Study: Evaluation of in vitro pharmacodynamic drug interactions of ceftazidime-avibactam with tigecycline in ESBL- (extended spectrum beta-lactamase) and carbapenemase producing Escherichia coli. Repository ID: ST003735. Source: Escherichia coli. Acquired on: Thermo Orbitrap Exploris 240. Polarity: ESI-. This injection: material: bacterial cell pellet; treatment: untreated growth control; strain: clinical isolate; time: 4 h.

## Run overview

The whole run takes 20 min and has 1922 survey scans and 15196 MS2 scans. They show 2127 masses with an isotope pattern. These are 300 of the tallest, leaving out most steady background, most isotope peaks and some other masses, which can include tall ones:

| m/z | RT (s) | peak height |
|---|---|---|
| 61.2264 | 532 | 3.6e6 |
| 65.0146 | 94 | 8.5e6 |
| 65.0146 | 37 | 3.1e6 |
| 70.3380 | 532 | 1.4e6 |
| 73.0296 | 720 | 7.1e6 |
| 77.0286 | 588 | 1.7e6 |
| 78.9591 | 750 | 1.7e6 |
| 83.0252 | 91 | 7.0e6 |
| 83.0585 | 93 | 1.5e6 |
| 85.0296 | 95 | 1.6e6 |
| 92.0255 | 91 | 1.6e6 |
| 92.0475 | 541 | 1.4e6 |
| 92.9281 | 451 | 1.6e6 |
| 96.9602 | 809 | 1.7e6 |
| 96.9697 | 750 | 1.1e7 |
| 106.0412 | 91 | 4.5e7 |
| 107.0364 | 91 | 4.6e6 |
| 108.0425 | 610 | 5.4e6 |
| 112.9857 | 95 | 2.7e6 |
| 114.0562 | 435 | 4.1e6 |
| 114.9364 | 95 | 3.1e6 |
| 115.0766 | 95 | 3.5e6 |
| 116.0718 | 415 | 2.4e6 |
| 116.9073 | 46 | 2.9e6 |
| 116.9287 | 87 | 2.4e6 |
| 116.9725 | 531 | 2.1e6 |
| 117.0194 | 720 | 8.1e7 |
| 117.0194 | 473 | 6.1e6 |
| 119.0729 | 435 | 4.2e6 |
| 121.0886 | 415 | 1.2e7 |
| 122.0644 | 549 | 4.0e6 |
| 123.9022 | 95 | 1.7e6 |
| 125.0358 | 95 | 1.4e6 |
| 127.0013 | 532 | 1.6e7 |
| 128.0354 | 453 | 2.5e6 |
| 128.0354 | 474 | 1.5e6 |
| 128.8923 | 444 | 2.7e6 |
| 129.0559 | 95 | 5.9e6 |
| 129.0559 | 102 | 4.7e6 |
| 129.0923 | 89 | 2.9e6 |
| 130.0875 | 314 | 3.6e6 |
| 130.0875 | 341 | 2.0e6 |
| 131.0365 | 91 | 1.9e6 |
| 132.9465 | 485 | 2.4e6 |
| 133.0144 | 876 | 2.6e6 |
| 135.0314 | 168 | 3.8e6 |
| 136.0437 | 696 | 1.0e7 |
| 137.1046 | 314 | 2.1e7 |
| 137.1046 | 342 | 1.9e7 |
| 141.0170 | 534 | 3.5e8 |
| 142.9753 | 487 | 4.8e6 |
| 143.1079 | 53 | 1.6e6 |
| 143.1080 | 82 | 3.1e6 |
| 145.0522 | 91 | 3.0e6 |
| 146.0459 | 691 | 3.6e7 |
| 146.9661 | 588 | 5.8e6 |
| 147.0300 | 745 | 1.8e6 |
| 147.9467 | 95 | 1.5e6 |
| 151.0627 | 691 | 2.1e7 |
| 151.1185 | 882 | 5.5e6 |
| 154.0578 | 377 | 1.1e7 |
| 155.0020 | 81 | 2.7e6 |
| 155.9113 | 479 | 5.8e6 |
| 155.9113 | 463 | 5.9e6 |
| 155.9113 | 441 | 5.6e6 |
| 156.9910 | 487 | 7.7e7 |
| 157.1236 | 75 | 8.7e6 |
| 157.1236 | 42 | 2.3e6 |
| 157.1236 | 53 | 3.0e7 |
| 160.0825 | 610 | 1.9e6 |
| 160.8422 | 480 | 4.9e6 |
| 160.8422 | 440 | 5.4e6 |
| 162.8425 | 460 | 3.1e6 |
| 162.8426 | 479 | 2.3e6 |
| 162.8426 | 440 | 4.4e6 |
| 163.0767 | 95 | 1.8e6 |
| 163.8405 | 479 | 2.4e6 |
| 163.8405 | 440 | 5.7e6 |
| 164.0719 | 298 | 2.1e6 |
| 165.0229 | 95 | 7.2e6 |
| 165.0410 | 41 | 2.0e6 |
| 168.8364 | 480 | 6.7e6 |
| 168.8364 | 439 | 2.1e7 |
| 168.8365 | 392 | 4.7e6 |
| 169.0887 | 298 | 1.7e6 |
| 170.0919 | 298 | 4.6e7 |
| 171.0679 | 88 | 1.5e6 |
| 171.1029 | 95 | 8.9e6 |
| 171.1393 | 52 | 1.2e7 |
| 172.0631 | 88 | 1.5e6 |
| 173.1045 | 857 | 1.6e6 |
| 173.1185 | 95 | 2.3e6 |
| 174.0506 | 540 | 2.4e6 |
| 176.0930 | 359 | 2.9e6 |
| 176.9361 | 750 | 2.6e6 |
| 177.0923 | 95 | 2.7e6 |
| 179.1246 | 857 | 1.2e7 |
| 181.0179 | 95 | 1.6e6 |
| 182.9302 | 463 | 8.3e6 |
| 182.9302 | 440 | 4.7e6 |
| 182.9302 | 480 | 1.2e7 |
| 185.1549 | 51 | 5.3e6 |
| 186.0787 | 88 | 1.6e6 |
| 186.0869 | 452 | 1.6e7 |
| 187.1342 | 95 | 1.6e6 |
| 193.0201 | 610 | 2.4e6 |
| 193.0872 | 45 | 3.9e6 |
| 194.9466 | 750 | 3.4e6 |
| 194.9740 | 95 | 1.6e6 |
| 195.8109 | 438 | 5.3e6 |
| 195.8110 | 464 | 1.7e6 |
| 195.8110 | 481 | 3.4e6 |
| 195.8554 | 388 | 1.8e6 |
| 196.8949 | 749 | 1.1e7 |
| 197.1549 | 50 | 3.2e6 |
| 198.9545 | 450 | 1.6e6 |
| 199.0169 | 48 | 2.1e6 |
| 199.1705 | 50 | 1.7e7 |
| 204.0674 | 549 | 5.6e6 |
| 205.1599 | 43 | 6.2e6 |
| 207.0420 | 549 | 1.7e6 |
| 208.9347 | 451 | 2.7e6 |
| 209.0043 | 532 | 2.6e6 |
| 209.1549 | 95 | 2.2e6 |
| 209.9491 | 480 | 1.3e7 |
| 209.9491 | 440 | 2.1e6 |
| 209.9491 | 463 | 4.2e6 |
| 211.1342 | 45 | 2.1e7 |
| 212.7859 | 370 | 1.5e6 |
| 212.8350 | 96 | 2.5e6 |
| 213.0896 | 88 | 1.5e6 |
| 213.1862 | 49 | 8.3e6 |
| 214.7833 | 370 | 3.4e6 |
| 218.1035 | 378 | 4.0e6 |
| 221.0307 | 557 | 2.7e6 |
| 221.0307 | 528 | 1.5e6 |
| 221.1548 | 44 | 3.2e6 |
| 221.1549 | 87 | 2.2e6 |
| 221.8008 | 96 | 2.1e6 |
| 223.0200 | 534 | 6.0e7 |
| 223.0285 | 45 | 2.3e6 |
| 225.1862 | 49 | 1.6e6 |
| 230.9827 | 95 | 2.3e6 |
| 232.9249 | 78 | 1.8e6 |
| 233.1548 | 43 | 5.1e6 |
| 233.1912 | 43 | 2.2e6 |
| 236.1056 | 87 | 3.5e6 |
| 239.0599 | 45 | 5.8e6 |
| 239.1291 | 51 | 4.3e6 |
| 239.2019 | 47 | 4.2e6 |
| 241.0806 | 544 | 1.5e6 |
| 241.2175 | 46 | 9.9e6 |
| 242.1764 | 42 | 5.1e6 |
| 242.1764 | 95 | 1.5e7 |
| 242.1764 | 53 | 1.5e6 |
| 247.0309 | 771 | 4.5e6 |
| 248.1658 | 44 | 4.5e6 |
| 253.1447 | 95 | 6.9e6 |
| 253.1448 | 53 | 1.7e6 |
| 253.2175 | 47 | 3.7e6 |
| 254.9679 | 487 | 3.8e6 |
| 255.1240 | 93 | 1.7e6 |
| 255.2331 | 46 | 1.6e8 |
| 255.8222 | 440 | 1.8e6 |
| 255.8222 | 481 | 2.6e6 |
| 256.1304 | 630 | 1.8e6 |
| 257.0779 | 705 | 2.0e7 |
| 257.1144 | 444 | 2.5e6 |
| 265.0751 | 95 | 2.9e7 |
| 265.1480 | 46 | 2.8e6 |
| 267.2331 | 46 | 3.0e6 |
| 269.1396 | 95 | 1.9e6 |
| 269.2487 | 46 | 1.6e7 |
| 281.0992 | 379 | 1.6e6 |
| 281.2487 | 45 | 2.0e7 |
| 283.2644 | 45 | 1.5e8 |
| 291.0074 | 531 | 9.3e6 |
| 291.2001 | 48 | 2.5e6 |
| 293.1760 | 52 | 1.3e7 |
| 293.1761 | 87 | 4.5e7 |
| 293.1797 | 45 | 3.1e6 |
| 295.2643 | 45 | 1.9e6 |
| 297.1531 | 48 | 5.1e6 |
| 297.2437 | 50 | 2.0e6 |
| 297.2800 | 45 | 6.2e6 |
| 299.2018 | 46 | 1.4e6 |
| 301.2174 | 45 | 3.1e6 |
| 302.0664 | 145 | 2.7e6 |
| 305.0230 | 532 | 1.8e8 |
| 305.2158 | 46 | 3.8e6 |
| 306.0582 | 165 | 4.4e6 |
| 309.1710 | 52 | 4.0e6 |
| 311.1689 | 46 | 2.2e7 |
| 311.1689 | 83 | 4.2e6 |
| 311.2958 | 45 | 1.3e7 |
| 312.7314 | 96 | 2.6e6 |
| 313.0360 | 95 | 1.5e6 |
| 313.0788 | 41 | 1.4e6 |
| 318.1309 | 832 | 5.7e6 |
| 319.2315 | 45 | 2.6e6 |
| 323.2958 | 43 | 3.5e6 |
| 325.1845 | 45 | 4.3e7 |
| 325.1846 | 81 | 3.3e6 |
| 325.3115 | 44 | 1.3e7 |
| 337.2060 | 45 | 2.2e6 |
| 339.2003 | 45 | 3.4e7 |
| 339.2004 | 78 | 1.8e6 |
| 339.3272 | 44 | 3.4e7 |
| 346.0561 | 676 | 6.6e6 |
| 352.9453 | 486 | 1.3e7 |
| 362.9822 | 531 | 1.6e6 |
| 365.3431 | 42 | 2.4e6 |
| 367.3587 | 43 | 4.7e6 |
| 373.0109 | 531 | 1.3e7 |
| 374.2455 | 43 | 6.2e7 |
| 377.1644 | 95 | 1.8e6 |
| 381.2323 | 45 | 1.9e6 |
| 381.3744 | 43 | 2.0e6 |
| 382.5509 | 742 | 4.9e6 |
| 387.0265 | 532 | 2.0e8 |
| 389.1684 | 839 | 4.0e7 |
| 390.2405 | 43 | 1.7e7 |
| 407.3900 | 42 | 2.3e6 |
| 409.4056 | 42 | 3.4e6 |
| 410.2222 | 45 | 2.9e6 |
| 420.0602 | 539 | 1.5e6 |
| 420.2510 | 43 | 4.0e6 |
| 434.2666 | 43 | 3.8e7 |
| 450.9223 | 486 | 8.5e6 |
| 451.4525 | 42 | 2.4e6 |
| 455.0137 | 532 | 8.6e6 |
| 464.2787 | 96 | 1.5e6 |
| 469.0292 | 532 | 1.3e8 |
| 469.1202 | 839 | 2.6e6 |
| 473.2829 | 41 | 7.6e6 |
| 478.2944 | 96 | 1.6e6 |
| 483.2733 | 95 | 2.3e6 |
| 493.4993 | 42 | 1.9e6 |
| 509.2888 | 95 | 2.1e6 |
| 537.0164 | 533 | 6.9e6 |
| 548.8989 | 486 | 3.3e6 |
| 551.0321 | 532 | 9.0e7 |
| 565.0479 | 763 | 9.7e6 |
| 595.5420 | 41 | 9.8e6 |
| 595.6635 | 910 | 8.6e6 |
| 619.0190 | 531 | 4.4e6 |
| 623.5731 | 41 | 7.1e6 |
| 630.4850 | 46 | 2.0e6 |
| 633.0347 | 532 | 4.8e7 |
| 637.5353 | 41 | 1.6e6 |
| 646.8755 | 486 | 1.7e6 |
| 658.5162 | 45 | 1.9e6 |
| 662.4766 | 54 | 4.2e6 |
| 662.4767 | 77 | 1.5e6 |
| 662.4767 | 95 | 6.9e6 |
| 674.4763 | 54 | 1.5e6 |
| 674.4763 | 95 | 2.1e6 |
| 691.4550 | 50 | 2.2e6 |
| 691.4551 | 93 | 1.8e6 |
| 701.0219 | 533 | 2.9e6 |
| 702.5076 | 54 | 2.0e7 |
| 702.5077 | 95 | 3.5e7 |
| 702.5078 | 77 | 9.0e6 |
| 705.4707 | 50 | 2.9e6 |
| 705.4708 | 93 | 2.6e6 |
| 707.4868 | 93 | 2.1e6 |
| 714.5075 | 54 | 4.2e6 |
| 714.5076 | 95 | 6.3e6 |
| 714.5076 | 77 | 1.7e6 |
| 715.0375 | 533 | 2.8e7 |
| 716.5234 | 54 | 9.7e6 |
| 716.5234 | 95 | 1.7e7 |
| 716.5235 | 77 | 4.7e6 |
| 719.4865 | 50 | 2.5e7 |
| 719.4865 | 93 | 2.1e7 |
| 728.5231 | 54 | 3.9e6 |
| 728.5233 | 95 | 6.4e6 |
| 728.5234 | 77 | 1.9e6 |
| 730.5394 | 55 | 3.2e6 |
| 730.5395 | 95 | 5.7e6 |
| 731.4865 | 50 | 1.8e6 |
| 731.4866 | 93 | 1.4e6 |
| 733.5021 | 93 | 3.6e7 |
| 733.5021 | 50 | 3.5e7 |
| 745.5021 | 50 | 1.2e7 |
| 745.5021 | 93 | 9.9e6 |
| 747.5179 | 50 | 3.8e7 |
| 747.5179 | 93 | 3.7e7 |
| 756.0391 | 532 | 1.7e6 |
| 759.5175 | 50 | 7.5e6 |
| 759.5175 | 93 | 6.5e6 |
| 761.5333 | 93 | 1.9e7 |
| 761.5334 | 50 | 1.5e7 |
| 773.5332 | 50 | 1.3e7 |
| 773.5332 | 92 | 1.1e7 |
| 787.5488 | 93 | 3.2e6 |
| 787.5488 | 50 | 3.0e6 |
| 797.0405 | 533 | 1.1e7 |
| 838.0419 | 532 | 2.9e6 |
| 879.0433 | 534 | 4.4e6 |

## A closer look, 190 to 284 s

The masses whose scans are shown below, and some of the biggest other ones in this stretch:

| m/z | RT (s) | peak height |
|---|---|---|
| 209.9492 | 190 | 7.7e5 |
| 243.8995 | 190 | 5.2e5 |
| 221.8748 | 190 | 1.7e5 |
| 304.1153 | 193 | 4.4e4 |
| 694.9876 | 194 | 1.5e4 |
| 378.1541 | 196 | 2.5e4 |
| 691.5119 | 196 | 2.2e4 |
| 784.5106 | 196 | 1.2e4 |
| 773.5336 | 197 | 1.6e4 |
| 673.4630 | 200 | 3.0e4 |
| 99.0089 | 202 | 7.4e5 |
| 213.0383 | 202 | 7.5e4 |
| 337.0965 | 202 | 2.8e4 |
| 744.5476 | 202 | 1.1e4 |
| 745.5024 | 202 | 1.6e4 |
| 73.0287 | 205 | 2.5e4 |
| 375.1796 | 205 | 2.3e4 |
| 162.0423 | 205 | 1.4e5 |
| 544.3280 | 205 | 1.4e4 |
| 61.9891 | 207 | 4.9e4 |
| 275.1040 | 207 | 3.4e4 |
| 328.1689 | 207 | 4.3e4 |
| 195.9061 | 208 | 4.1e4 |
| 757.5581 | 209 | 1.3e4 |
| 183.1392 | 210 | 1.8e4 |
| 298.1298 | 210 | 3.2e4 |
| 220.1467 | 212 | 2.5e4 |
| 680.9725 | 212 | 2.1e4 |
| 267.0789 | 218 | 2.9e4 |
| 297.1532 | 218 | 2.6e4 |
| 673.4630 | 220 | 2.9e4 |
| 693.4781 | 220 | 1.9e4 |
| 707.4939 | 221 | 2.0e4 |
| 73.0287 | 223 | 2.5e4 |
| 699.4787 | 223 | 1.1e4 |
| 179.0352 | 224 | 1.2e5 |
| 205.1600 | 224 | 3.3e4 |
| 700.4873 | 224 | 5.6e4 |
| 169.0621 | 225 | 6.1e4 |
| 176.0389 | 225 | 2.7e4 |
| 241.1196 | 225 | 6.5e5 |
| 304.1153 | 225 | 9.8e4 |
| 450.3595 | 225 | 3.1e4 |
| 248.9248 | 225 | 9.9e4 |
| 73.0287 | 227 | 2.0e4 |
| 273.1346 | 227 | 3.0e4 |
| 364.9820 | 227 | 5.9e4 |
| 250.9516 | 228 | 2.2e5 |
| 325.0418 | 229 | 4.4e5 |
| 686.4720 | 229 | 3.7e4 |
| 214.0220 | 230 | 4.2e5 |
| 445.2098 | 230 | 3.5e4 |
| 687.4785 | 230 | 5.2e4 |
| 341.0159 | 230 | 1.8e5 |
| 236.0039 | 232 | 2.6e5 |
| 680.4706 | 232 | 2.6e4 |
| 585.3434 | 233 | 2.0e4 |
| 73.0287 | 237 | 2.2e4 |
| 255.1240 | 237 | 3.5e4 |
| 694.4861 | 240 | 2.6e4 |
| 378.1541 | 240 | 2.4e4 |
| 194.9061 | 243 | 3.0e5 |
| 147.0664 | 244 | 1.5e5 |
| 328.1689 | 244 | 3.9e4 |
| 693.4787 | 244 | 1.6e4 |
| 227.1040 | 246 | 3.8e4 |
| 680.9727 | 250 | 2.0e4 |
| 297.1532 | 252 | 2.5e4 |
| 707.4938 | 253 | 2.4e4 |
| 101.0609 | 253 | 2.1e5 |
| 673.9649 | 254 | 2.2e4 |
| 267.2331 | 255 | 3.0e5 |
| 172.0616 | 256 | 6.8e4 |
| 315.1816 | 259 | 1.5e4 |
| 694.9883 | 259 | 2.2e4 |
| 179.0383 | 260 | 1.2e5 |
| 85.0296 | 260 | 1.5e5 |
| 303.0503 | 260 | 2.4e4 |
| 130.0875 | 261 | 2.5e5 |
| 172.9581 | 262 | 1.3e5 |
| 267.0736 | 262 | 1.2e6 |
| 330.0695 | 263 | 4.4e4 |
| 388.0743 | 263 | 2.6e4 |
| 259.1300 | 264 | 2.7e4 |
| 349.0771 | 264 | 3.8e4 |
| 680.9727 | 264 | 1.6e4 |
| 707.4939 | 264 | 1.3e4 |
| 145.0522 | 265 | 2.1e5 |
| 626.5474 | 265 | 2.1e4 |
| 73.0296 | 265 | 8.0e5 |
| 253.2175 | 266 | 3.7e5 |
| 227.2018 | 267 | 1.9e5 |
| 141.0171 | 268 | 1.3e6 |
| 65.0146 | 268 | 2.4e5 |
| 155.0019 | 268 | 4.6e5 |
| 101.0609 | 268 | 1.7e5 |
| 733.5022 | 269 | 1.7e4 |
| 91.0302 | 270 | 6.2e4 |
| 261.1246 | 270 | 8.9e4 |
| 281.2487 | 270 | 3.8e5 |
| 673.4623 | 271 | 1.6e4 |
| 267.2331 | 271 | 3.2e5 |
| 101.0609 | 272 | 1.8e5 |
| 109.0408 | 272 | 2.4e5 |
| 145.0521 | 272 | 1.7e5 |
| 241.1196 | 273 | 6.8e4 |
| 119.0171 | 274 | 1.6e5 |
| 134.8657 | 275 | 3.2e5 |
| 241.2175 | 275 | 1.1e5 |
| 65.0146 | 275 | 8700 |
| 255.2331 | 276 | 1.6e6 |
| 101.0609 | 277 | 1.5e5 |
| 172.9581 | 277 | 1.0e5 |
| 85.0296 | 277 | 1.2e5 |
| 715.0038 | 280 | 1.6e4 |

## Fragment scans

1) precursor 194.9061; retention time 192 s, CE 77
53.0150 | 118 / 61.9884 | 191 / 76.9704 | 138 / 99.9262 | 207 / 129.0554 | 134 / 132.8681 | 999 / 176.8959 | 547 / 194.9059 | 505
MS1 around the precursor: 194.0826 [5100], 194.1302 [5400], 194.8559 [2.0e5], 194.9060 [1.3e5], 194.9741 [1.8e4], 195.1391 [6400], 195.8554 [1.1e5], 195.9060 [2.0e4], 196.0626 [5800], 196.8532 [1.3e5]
Likely inorganic or metal-containing ion. This scan alone may not settle the call. The spectrum may be mixed.

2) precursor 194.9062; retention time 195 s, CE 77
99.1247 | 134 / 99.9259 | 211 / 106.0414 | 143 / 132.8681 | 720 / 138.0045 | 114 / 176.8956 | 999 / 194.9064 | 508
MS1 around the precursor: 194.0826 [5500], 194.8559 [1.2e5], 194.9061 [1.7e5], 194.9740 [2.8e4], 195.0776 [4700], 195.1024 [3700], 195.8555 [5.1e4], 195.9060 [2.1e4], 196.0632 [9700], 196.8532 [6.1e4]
Likely inorganic or metal-containing ion.

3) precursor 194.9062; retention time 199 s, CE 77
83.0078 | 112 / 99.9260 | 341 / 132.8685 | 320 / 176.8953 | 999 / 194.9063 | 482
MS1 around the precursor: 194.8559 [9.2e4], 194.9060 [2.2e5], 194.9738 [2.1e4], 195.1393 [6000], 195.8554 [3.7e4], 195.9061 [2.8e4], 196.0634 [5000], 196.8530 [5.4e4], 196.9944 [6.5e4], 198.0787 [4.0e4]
Likely inorganic or metal-containing ion. This scan alone may not settle the call.

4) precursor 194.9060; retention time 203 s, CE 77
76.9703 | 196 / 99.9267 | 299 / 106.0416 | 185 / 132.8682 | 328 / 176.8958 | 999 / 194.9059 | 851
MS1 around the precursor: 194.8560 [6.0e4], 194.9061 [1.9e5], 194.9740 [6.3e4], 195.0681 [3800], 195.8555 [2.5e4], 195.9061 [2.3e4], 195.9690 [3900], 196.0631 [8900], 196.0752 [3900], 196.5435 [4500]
Likely inorganic or metal-containing ion.

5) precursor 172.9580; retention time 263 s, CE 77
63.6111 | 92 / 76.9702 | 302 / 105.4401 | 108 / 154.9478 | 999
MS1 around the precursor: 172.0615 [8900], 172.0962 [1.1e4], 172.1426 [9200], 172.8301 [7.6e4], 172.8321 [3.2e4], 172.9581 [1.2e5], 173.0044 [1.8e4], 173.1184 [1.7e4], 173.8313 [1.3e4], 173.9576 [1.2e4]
Ion formula C2H5O5S2-; adduct and structure open. This scan alone may not settle the call. The spectrum may be mixed.
Peak formulas, by exact mass:
  154.9478 C2H3O4S2- (H2O lost)
  76.9702 CHO2S- (CH4O3S lost)

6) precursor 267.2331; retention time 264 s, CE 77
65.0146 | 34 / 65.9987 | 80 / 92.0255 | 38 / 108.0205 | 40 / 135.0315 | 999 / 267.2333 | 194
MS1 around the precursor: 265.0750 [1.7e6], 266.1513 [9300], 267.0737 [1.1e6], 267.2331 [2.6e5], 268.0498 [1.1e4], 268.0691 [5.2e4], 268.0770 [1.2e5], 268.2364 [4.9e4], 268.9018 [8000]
Tentative composition C17H31O2-. Much of the strong signal is not assigned to this ion. The spectrum may be mixed.

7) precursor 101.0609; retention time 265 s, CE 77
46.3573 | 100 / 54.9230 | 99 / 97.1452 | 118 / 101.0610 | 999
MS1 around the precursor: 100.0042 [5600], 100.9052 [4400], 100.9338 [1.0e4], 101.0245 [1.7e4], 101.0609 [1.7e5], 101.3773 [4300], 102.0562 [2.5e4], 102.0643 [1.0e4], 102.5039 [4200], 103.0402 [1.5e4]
Tentative composition C5H9O2-. This scan alone may not settle the call.

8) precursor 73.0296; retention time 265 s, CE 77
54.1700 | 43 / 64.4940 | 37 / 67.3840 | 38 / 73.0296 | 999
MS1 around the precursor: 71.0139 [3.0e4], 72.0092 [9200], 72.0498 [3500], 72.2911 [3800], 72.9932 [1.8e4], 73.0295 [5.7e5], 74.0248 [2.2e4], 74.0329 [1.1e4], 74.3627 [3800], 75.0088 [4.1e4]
Tentative composition C3H5O2-. This scan alone may not settle the call.

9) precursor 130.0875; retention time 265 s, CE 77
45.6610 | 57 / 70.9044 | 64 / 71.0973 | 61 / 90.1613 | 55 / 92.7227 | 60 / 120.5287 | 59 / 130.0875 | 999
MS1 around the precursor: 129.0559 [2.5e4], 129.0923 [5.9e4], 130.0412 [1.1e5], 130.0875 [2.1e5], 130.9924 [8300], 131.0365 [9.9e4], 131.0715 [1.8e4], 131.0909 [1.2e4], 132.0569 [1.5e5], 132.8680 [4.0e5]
Ion formula C6H12NO2-; adduct and structure open. This scan alone may not settle the call.

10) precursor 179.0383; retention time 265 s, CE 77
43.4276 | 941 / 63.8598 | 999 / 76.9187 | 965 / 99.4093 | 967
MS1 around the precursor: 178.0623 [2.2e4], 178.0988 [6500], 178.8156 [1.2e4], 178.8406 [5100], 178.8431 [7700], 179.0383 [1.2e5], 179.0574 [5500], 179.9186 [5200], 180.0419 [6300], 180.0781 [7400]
Tentative composition C6H11O4S-. This ion alone may not settle the call. Much of the strong signal is not assigned to this ion.

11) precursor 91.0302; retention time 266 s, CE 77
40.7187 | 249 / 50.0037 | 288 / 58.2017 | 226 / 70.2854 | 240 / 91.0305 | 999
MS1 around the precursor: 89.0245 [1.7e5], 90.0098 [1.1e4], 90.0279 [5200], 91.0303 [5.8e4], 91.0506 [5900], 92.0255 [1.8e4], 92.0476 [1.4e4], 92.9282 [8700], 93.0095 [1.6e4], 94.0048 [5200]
Ion formula C5H3N2-; adduct and structure open. This scan alone may not settle the call.

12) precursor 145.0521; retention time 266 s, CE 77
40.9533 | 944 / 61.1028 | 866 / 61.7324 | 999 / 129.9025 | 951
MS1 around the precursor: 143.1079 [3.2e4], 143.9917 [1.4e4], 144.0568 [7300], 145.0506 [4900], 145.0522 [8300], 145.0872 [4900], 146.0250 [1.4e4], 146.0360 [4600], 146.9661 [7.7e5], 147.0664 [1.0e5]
Ion formula C7H5N4-; adduct and structure open. This scan alone may not settle the call. Much of the strong signal is not assigned to this ion. The spectrum may be mixed.

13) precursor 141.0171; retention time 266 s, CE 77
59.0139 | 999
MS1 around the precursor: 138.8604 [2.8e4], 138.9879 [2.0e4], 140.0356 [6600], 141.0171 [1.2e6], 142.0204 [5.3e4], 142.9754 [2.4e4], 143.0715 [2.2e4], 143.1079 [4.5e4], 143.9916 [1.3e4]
Tentative composition C4H6NaO4-. This ion alone may not settle the call.
Peak formulas, by exact mass:
  59.0139 C2H3O2- (C2H3NaO2 lost)

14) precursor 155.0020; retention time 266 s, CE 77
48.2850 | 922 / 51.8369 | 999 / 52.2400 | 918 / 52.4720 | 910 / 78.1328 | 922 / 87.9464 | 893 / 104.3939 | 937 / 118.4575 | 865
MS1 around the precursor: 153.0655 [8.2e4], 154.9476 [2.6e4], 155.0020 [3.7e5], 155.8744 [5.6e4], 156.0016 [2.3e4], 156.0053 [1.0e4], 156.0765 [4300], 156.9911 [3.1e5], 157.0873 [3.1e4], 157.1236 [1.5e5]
Tentative composition C3H7O5S-. This scan alone may not settle the call. Much of the strong signal is not assigned to this ion.

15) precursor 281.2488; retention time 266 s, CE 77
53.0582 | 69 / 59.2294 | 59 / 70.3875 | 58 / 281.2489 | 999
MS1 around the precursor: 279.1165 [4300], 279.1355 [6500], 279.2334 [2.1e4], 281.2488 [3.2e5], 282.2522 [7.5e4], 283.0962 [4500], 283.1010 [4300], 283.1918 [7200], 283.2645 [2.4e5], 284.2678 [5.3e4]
Ion formula C18H33O2-; adduct and structure open. This scan alone may not settle the call.

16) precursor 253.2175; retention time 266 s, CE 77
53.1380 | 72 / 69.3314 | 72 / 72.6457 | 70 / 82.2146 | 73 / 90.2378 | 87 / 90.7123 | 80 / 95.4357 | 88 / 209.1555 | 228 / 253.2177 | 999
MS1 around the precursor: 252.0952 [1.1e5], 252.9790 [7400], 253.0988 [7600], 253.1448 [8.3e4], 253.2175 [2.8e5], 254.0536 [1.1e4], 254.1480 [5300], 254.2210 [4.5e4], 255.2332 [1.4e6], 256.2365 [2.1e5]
Ion formula C16H29O2-; adduct and structure open. This scan alone may not settle the call.

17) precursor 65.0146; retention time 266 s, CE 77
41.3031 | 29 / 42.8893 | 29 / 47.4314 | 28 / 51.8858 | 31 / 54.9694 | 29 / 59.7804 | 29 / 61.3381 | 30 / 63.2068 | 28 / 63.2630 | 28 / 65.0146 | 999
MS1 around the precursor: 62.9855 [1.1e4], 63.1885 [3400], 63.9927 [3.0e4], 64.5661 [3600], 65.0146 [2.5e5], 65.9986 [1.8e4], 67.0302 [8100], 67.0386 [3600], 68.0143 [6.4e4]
C3HN2-; most likely C3H2N2 as [M-H]-. No structure assigned.

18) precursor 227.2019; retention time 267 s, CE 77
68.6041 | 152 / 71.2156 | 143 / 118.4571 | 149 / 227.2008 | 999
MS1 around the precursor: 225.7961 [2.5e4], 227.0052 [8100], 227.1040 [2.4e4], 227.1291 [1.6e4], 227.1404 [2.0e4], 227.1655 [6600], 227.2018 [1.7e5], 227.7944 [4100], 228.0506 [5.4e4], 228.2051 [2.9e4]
Tentative composition C14H27O2-. This scan alone may not settle the call.

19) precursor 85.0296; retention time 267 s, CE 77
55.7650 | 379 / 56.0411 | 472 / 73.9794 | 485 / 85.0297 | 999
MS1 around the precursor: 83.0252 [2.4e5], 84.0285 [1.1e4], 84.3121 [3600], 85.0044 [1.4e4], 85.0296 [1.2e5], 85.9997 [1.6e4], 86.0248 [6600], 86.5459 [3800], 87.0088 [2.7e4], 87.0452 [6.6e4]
Tentative composition C4H5O2-. This scan alone may not settle the call. Much of the strong signal is not assigned to this ion.

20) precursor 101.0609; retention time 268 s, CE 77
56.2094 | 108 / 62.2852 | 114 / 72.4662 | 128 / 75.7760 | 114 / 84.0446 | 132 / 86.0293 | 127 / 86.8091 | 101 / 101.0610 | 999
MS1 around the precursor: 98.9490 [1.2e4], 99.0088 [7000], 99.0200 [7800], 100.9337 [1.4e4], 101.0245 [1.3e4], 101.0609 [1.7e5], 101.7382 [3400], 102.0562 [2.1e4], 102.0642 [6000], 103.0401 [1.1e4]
Tentative composition C5H9O2-. This scan alone may not settle the call.

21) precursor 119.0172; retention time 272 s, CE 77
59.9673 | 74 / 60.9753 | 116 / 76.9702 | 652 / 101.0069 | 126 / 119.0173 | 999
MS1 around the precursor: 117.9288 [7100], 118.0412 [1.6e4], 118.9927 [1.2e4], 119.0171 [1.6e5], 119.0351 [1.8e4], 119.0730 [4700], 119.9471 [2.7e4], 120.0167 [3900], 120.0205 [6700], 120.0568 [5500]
Tentative composition C4H7O2S-. Likely class: Sulfonyls.
Peak formulas, by exact mass:
  119.0173 C4H7O2S- precursor
  101.0069 C4H5OS- (H2O lost)
  76.9702 CHO2S- (C3H6 lost)
  60.9753 CHOS- (C3H6O lost)

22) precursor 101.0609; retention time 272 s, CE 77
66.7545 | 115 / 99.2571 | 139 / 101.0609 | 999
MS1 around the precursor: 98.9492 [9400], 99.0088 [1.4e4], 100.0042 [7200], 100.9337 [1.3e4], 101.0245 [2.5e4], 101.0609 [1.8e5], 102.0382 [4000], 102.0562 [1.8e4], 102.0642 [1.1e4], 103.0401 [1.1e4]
Ion formula C5H9O2-; adduct and structure open. This scan alone may not settle the call.

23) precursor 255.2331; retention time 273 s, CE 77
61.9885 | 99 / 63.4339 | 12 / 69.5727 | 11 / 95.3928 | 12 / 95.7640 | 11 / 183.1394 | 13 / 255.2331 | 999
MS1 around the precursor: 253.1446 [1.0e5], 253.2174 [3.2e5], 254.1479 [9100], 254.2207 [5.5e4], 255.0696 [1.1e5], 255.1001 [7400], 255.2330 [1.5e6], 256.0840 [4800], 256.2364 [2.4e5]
Ion formula C16H31O2-; adduct and structure open. This scan alone may not settle the call.

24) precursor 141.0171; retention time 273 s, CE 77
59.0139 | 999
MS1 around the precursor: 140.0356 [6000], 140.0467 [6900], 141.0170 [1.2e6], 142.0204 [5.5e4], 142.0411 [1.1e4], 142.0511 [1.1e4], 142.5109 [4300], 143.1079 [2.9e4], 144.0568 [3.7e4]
Tentative composition C4H6NaO4-. This ion alone may not settle the call.
Peak formulas, by exact mass:
  59.0139 C2H3O2- (C2H3NaO2 lost)

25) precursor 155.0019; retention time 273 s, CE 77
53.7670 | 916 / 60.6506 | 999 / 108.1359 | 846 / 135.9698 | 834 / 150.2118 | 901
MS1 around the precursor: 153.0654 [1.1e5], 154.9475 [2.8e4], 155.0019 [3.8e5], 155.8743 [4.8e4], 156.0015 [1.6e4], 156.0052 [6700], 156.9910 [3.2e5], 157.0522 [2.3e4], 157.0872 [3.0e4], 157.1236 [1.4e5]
Tentative composition C3H7O5S-. This scan alone may not settle the call. Much of the strong signal is not assigned to this ion.

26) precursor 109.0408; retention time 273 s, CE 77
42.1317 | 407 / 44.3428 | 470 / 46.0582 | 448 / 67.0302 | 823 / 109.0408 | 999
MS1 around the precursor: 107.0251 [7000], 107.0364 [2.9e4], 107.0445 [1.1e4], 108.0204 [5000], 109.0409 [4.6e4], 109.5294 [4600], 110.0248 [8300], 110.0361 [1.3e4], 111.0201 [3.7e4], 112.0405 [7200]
Ion formula C5H5N2O-; adduct and structure open. This scan alone may not settle the call.

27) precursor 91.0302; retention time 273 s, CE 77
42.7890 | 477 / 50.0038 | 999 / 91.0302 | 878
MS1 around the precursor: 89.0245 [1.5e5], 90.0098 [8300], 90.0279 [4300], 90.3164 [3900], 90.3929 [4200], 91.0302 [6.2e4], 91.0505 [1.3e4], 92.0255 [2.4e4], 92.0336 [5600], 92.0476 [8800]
C5H3N2-; most likely C5H4N2 as [M-H]-. No structure assigned. This scan alone may not settle the call.
Peak formulas, by exact mass:
  91.0302 C5H3N2- precursor
  50.0038 C3N- (C2H3N lost)
Structure candidates for C5H4N2 [M-H]-, most likely first:
  Pyrrole-2-carbonitrile, N#Cc1ccc[nH]1 34%
  1H-pyrrole-3-carbonitrile, N#Cc1cc[nH]c1 7%
  pent-2-enedinitrile, N#CC=CCC#N 3%
  not listed 56%

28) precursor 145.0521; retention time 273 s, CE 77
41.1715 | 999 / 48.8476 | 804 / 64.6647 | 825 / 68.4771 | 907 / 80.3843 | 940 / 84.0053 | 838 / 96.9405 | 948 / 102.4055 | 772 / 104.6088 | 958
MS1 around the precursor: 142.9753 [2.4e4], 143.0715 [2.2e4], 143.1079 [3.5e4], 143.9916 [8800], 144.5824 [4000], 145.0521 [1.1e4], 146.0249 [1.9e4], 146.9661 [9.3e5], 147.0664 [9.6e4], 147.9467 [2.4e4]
Tentative composition C7H5N4-. This scan alone may not settle the call. Much of the strong signal is not assigned to this ion.

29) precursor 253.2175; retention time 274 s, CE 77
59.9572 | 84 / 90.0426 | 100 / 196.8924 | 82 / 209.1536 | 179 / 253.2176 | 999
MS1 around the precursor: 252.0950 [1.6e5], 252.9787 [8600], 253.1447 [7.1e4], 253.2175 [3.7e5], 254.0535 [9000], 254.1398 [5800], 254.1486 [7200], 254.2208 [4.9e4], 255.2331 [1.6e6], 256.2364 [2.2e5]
Ion formula C16H29O2-; adduct and structure open. May be an in-source fragment.

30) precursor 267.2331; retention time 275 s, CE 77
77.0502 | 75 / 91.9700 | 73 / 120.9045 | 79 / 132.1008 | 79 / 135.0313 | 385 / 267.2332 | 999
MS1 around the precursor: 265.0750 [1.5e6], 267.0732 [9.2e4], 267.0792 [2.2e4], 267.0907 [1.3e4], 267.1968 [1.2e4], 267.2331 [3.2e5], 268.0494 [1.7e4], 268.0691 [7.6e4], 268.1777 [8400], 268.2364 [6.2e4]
Tentative composition C17H31O2-.

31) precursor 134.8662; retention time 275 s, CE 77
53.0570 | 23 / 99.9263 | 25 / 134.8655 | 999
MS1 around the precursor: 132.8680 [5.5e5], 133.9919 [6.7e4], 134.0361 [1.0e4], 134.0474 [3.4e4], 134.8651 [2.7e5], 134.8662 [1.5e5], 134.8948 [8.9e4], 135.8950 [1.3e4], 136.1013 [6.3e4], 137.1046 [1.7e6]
Likely inorganic or metal-containing ion. This scan alone may not settle the call.

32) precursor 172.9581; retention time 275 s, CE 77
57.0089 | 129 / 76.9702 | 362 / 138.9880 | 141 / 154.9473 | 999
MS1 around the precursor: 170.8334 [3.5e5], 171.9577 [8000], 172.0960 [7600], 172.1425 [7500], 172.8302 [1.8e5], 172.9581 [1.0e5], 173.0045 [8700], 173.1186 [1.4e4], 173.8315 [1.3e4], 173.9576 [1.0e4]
Likely inorganic or metal-containing ion. The spectrum may be mixed.

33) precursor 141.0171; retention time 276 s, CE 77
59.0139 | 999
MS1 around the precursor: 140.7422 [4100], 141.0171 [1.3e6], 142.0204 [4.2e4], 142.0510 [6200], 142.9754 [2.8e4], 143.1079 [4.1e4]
Tentative composition C4H6NaO4-. This ion alone may not settle the call.
Peak formulas, by exact mass:
  59.0139 C2H3O2- (C2H3NaO2 lost)

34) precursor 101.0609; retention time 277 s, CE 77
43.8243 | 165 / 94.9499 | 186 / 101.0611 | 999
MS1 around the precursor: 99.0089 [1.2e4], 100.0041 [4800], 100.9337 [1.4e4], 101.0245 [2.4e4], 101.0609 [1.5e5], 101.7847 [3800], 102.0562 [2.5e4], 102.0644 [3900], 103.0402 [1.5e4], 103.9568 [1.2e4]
Ion formula C5H9O2-; adduct and structure open. This scan alone may not settle the call.

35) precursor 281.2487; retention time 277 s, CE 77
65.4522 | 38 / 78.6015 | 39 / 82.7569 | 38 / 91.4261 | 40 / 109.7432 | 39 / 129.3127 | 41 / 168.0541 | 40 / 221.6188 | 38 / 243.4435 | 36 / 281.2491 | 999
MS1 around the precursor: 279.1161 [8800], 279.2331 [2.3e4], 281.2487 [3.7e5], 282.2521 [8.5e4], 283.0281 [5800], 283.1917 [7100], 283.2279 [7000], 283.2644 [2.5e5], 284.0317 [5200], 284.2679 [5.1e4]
Ion formula C18H33O2-; adduct and structure open. This scan alone may not settle the call.

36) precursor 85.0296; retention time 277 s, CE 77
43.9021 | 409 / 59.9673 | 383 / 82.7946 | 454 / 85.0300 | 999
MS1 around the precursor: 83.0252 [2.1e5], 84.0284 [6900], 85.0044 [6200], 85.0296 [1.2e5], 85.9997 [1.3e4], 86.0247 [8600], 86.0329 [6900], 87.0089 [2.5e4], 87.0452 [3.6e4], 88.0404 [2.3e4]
Ion formula C4H5O2-; adduct and structure open. This scan alone may not settle the call. Much of the strong signal is not assigned to this ion.

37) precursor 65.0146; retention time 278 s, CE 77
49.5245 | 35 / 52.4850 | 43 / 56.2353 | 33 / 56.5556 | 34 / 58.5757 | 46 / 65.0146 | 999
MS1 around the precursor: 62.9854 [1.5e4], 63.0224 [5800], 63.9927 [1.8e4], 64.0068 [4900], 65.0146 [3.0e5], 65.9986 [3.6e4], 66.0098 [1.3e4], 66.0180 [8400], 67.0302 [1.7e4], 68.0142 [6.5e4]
Ion formula C3HN2-; adduct and structure open. This scan alone may not settle the call.

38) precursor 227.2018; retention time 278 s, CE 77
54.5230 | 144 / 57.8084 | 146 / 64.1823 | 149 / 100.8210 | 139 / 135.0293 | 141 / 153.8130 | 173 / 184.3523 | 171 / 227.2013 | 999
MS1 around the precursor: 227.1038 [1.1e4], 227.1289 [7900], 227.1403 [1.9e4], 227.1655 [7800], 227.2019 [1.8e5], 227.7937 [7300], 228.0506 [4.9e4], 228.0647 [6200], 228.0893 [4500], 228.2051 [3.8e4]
Ion formula C14H27O2-; adduct and structure open. This scan alone may not settle the call. Much of the strong signal is not assigned to this ion.

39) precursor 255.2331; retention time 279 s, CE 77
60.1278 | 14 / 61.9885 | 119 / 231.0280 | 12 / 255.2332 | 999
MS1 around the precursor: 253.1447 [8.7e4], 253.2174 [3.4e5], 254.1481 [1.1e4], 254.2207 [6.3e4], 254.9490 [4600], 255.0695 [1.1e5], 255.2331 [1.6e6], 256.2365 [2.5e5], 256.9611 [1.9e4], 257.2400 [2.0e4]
Ion formula C16H31O2-; adduct and structure open. This scan alone may not settle the call.

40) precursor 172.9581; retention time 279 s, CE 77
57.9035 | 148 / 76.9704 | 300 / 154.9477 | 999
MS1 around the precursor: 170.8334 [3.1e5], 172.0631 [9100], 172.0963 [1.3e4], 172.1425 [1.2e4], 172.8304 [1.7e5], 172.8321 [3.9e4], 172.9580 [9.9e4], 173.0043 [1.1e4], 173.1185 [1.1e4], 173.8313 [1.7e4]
Tentative composition C2H5O5S2-. This scan alone may not settle the call. The spectrum may be mixed.
Peak formulas, by exact mass:
  154.9477 C2H3O4S2- (H2O lost)
  76.9704 CHO2S- (CH4O3S lost)

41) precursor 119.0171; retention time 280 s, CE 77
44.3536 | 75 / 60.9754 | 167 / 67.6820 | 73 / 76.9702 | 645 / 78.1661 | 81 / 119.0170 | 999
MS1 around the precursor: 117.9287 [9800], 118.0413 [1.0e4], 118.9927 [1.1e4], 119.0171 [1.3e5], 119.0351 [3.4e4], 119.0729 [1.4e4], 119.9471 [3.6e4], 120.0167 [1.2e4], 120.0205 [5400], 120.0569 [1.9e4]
Tentative composition C4H7O2S-. Likely class: Sulfonyls.
Peak formulas, by exact mass:
  119.0170 C4H7O2S- precursor
  76.9702 CHO2S- (C3H6 lost)
  60.9754 CHOS- (C3H6O lost)

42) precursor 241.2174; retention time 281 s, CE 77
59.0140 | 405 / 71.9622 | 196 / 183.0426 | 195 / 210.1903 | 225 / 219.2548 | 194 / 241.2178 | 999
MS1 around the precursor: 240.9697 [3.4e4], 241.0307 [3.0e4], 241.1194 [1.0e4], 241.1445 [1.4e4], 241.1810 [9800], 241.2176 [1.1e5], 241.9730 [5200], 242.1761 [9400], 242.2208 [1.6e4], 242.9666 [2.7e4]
Ion formula C15H29O2-; adduct and structure open.

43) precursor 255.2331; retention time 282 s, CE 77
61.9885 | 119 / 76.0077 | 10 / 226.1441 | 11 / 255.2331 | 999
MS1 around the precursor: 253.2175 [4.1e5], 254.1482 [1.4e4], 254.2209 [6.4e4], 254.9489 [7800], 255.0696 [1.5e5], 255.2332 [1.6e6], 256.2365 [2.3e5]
Tentative composition C16H31O2-.

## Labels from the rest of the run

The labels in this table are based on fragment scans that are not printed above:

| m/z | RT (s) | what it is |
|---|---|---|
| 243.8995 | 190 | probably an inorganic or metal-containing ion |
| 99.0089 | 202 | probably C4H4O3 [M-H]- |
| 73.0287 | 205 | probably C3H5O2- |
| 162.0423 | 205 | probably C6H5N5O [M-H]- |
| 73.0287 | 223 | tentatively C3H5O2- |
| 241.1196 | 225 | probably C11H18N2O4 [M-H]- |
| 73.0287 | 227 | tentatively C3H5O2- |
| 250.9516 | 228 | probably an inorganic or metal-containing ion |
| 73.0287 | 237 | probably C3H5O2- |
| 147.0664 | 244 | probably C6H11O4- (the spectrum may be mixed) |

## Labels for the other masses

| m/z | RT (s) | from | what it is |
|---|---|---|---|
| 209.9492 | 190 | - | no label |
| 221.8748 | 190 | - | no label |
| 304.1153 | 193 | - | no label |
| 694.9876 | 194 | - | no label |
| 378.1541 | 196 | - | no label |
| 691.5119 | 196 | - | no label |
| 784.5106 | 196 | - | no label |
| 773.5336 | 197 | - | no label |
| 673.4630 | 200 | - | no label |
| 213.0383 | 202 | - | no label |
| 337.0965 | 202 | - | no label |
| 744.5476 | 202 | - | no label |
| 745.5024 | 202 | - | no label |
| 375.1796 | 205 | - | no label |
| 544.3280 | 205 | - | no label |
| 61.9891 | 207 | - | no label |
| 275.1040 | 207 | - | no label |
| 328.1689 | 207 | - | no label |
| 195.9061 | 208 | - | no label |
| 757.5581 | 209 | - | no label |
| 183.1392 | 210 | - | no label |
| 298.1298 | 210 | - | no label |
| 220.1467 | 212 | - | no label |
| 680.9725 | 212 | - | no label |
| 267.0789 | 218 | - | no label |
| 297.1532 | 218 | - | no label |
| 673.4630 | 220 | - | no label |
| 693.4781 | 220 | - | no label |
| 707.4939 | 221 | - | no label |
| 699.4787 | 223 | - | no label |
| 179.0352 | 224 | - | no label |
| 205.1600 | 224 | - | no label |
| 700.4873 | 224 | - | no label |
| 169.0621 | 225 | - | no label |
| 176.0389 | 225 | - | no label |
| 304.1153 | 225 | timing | probably [M+NO3]- of the molecule that gives 241.1196 (C11H18N2O4) |
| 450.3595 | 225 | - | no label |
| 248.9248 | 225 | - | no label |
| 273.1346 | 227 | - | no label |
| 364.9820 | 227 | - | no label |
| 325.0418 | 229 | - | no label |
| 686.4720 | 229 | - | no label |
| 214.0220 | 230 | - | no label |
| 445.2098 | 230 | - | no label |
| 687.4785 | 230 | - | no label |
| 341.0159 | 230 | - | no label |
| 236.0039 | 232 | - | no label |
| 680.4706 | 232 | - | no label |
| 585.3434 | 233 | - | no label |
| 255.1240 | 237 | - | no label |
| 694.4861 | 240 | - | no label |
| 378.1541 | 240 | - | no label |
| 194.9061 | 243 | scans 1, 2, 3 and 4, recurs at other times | probably an inorganic or metal-containing ion (perhaps background, or a peak's tail) |
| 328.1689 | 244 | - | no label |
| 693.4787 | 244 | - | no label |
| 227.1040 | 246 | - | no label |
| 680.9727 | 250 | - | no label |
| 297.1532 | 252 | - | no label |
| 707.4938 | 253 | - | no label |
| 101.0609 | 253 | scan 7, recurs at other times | tentatively C5H9O2- (perhaps background, or a peak's tail) |
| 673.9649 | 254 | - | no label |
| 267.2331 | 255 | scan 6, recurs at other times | tentatively C17H31O2- (the spectrum may be mixed) (perhaps background, or a peak's tail) |
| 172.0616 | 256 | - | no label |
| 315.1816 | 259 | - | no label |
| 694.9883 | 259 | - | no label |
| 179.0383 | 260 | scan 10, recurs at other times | tentatively C6H11O4S- (the spectrum may be mixed) (perhaps background, or a peak's tail) |
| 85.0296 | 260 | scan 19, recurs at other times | tentatively C4H5O2- (the spectrum may be mixed) (perhaps background, or a peak's tail) |
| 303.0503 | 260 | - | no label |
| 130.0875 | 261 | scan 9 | probably C6H12NO2- |
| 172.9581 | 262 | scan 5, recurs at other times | probably C2H5O5S2- (the spectrum may be mixed) (perhaps background, or a peak's tail) |
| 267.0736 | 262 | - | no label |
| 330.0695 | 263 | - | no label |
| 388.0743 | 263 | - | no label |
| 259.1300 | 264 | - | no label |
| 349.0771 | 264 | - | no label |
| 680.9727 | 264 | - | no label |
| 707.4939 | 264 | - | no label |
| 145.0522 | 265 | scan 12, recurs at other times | probably C7H5N4- (the spectrum may be mixed) (perhaps background, or a peak's tail) |
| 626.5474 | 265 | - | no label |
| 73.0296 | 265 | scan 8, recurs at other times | tentatively C3H5O2- (perhaps background, or a peak's tail) |
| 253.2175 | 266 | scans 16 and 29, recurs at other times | probably C16H29O2- (perhaps background, or a peak's tail) |
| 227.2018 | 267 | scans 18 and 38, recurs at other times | tentatively C14H27O2- (perhaps background, or a peak's tail) |
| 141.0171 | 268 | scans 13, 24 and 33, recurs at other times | tentatively C4H6NaO4- (perhaps background, or a peak's tail) |
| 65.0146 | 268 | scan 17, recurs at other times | probably C3H2N2 [M-H]- (perhaps background, or a peak's tail) |
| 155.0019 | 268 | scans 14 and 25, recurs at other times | tentatively C3H7O5S- (the spectrum may be mixed) (perhaps background, or a peak's tail) |
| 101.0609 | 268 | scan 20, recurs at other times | tentatively C5H9O2- (perhaps background, or a peak's tail) |
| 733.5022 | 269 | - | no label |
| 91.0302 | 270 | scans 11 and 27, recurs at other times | probably C5H4N2 [M-H]- (perhaps background, or a peak's tail) |
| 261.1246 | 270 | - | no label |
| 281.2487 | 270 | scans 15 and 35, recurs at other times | probably C18H33O2- (perhaps background, or a peak's tail) |
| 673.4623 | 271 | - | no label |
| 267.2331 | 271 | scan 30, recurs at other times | tentatively C17H31O2- (perhaps background, or a peak's tail) |
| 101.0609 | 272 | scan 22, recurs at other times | probably C5H9O2- (perhaps background, or a peak's tail) |
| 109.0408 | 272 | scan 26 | probably C5H5N2O- |
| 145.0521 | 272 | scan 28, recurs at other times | tentatively C7H5N4- (the spectrum may be mixed) (perhaps background, or a peak's tail) |
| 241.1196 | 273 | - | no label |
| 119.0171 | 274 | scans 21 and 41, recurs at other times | tentatively C4H7O2S- (perhaps background, or a peak's tail) |
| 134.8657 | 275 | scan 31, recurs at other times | probably an inorganic or metal-containing ion (perhaps background, or a peak's tail) |
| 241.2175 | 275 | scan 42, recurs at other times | probably C15H29O2- (perhaps background, or a peak's tail) |
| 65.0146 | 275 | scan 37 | probably C3HN2- |
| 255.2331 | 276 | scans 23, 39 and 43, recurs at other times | probably C16H31O2- (perhaps background, or a peak's tail) |
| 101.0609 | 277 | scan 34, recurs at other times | probably C5H9O2- (perhaps background, or a peak's tail) |
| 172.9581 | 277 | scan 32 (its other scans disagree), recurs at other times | probably an inorganic or metal-containing ion (perhaps background, or a peak's tail) |
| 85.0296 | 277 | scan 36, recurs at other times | probably C4H5O2- (the spectrum may be mixed) (perhaps background, or a peak's tail) |
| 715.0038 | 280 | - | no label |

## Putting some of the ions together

- At 225 s, 2 masses probably come from one molecule, C11H18N2O4: 241.1196 [M-H]- and 304.1153 [M+NO3]-.